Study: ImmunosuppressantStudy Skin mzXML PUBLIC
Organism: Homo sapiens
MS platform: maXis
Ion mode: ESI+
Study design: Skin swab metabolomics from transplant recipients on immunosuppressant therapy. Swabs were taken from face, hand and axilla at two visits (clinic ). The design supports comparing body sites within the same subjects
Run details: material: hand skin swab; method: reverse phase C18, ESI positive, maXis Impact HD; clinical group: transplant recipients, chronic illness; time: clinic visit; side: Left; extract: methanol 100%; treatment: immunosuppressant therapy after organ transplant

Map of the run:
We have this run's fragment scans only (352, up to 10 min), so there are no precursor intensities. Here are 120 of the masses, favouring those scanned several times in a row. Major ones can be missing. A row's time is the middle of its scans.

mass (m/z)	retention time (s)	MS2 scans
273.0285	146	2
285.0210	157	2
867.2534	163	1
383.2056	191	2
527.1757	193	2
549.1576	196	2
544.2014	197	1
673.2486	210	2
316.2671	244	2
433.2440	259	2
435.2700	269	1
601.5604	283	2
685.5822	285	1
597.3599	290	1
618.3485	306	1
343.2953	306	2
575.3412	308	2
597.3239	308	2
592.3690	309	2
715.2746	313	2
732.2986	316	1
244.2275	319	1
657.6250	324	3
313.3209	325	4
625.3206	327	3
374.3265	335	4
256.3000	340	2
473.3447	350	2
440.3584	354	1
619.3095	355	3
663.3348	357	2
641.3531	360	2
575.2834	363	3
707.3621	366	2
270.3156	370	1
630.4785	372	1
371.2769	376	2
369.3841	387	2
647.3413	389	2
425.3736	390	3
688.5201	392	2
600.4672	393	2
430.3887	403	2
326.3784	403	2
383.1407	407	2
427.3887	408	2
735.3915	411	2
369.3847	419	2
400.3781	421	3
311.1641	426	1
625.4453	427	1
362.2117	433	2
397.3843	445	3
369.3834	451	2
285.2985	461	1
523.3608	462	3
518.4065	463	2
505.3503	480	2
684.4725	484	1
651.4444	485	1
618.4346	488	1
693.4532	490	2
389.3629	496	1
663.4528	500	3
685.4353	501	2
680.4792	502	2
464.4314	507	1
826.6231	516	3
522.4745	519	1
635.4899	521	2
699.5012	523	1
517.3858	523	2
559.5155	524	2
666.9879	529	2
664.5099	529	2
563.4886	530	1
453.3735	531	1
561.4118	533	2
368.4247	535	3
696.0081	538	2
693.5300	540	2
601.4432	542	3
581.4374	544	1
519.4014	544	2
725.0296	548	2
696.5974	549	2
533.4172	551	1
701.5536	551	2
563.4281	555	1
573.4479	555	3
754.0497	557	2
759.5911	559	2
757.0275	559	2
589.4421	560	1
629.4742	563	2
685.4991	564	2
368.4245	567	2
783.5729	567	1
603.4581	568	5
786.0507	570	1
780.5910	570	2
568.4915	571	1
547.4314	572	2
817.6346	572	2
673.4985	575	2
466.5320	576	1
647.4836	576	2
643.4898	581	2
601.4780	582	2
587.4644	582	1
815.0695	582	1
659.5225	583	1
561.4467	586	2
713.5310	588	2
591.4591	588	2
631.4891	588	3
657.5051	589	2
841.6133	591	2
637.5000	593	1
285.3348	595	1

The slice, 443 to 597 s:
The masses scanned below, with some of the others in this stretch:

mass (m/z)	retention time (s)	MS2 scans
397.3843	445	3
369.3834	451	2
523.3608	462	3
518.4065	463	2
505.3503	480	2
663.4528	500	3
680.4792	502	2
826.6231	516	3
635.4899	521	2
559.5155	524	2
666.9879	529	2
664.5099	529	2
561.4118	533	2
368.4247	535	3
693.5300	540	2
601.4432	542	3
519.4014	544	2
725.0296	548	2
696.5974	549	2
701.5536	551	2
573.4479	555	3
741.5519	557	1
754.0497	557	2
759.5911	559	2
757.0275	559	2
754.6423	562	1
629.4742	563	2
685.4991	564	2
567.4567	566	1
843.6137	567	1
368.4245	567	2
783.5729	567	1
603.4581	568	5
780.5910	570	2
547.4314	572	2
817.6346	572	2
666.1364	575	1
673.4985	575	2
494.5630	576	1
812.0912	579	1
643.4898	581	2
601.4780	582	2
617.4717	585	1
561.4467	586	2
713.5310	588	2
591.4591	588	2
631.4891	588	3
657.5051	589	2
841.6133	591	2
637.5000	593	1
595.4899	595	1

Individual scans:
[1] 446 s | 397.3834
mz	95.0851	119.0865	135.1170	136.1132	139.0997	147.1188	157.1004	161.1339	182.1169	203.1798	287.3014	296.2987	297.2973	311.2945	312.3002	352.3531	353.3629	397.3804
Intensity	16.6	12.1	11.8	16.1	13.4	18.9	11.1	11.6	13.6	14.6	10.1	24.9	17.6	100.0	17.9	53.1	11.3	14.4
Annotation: Best ion formula, uncertain: C29H49+. This scan alone may not settle the call. Much of the strong signal is not assigned to this ion.

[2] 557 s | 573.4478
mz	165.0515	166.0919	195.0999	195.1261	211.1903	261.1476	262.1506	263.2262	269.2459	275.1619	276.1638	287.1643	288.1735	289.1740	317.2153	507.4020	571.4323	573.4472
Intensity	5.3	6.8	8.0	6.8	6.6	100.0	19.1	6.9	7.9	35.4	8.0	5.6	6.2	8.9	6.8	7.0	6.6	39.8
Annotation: Best ion formula, uncertain: C36H61O5+. This scan alone may not settle the call.
Annotated peaks: 261.1476 C16H21O3+; 269.2459 C17H33O2+; 287.1643 C18H23O3+; 507.4020 C31H55O5+ loss of C5H6; 573.4472 precursor

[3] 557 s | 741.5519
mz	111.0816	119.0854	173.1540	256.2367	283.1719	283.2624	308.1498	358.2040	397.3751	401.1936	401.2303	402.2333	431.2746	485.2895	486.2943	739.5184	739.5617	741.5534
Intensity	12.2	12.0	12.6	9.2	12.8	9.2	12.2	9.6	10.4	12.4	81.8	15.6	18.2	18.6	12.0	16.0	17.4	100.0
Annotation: Small ions: 119.0854 C9H11+. Formula: undetermined. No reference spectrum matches.

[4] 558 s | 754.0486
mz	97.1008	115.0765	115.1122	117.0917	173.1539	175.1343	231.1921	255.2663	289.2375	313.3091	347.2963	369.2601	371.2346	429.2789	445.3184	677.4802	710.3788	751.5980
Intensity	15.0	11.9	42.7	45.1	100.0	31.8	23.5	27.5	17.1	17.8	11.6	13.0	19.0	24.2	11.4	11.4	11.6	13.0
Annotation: Small ions: 117.0917 C6H13O2+, 115.1122 C7H15O+, 97.1008 C7H13+. Formula: undetermined. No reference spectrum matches.

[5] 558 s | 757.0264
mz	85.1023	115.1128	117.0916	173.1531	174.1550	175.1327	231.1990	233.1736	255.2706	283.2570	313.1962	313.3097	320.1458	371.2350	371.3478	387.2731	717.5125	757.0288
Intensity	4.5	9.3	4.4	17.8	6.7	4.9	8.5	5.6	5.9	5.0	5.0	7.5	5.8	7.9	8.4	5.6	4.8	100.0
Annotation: Small ions: 117.0916 C6H13O2+, 115.1128 C7H15O+. Formula: undetermined. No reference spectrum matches.

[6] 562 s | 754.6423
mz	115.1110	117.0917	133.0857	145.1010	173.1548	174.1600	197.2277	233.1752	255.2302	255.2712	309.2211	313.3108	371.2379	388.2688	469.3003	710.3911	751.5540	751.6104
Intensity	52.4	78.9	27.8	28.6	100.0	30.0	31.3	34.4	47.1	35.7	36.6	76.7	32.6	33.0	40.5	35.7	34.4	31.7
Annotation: Small ions: 173.1548 C10H21O2+, 145.1010 C11H13+, 117.0917 C6H13O2+. Formula: undetermined. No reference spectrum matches.

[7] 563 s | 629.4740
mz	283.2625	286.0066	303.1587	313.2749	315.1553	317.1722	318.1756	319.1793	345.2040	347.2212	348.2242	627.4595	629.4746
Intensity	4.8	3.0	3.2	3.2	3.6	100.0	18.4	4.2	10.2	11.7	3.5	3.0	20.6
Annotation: Best ion formula, uncertain: C37H66NaO6+. This ion alone may not settle the call.
Annotated peaks: 283.2625 C18H35O2+; 317.1722 C17H26NaO4+; 629.4746 precursor

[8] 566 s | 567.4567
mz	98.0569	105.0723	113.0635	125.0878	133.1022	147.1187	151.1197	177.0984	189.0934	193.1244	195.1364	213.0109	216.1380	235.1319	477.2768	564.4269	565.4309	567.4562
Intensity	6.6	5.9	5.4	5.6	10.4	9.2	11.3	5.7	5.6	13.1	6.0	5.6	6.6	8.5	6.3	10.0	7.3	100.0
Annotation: Best ion formula, uncertain: C32H64NaO6+. This ion alone may not settle the call.

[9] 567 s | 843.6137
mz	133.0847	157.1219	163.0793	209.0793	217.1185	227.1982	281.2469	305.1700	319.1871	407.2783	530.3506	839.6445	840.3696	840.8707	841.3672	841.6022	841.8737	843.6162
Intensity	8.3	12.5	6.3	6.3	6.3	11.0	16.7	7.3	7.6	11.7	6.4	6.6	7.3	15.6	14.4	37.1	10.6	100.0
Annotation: Formula: undetermined. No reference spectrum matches.

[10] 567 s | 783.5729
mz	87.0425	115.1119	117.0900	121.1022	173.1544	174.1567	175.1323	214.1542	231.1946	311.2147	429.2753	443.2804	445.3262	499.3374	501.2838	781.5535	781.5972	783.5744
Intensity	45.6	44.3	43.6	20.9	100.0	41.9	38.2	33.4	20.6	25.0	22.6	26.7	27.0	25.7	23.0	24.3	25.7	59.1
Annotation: Small ions: 173.1544 C10H21O2+, 121.1022 C9H13+. Formula: undetermined. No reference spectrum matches.

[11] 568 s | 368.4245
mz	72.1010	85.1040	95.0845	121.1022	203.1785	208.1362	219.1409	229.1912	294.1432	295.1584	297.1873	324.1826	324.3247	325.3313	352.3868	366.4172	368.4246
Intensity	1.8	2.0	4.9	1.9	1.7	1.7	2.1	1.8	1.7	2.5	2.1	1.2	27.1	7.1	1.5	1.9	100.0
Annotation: Best ion formula, uncertain: C25H54N+. This scan alone may not settle the call.

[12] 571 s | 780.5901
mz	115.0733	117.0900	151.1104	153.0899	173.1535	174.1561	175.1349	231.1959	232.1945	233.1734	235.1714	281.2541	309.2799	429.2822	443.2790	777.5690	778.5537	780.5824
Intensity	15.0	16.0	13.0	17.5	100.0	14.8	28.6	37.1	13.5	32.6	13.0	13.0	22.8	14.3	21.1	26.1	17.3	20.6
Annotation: Tentatively the lipid PE 40:3 (C45H84NO8P, [M+H-H2O]+).
Annotated peaks: 117.0900 C6H13O2+; 173.1535 C10H21O2+; 175.1349 C12H17N+•; 231.1959 C13H27O3+; 233.1734 C12H25O4+; 309.2799 C20H37O2+; 443.2790 C23H42NO5P+•; 780.5824 precursor

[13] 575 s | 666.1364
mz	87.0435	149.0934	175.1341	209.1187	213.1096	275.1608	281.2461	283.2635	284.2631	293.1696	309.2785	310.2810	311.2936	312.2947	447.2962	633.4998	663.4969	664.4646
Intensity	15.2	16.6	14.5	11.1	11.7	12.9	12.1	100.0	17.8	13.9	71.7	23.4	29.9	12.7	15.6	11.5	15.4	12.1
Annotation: Small ions: 87.0435 C4H7O2+. Formula: undetermined. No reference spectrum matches.

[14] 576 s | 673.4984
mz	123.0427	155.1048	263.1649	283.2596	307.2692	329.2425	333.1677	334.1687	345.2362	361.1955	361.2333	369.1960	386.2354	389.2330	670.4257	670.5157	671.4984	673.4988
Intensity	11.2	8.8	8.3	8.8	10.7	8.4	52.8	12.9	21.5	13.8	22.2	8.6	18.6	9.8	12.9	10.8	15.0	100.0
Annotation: Formula: undetermined. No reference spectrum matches.

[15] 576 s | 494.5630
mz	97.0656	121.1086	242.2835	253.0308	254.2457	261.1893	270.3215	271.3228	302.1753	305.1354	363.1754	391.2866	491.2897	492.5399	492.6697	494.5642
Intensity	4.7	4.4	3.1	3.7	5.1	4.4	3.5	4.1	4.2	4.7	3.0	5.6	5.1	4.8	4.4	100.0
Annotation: Best ion formula, uncertain: C34H72N+. This scan alone may not settle the call.

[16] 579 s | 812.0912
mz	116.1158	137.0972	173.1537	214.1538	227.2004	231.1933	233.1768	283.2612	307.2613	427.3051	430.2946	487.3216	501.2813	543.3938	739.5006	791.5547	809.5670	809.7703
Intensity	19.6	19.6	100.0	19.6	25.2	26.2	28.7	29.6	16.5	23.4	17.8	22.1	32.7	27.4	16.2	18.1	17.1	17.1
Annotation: Small ions: 137.0972 C9H13O+. Formula: undetermined. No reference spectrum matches.

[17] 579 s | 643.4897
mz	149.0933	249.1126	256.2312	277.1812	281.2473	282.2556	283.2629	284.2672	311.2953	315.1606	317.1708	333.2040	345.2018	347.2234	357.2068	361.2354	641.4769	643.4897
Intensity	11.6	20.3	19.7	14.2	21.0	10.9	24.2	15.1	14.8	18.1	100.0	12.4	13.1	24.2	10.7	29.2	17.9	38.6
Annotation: Best ion formula, uncertain: C38H68NaO6+. This ion alone may not settle the call.
Annotated peaks: 149.0933 C8H14NaO+; 249.1126 C14H17O4+; 277.1812 C17H25O3+; 281.2473 C18H33O2+; 283.2629 C18H35O2+; 311.2953 C20H39O2+; 317.1708 C17H26NaO4+; 345.2018 C19H30NaO4+; 347.2234 C21H31O4+; 643.4897 precursor

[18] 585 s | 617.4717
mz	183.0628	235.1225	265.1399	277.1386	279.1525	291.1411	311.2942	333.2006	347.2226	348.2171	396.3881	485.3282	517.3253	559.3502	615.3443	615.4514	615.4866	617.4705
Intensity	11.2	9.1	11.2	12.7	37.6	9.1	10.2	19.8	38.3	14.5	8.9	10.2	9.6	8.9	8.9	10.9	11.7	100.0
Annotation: Formula: undetermined. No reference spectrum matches.

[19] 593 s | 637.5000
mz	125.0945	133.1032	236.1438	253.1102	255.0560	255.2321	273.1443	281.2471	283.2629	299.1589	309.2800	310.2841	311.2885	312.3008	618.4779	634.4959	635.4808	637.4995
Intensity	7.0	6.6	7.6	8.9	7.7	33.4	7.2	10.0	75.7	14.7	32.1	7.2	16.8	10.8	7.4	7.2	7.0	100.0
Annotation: Formula: undetermined. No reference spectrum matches.

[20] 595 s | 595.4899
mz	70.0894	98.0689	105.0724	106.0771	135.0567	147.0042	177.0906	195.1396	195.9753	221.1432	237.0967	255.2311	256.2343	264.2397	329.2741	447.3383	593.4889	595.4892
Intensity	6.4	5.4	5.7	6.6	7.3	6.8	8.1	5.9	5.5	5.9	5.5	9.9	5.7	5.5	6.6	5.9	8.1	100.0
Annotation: Best ion formula, uncertain: C34H68NaO6+. This ion alone may not settle the call.

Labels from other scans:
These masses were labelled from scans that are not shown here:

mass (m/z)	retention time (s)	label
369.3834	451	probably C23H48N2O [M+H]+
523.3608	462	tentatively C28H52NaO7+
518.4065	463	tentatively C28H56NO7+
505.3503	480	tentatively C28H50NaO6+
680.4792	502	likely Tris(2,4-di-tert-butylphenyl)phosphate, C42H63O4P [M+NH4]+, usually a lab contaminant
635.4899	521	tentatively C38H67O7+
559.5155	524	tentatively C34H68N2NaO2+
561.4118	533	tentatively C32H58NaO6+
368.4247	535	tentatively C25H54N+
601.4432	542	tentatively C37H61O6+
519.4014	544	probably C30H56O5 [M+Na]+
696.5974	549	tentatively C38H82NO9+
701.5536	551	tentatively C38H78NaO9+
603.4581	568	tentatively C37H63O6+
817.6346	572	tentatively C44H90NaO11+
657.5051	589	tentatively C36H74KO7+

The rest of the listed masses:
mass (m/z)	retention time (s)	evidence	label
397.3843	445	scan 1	tentatively C29H49+ (the spectrum may be mixed)
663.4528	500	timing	probably [M+H]+ of the molecule that gives 680.4792 (likely Tris(2,4-di-tert-butylphenyl)phosphate), usually a lab contaminant
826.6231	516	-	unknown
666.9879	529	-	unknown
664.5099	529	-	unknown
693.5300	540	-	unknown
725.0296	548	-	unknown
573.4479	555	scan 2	tentatively C36H61O5+
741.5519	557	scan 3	unknown
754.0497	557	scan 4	unknown
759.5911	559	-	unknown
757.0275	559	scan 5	unknown
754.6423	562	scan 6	unknown
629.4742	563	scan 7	tentatively C37H66NaO6+
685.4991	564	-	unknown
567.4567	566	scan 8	tentatively C32H64NaO6+
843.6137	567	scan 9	unknown
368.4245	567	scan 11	tentatively C25H54N+
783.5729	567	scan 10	unknown
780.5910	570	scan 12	tentatively PE 40:3, C45H84NO8P [M+H-H2O]+
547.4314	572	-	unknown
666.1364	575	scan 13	unknown
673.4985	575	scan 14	unknown
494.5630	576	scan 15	tentatively C34H72N+
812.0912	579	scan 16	unknown
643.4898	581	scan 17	tentatively C38H68NaO6+
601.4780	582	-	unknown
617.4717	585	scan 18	unknown
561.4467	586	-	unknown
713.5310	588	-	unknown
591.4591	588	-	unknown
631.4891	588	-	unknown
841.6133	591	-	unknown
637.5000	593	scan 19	unknown
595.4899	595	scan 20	tentatively C34H68NaO6+

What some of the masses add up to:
- At 502 s, 2 masses probably come from one molecule, likely Tris(2,4-di-tert-butylphenyl)phosphate (C42H63O4P), usually a lab contaminant: 680.4792 [M+NH4]+ and 663.4528 [M+H]+.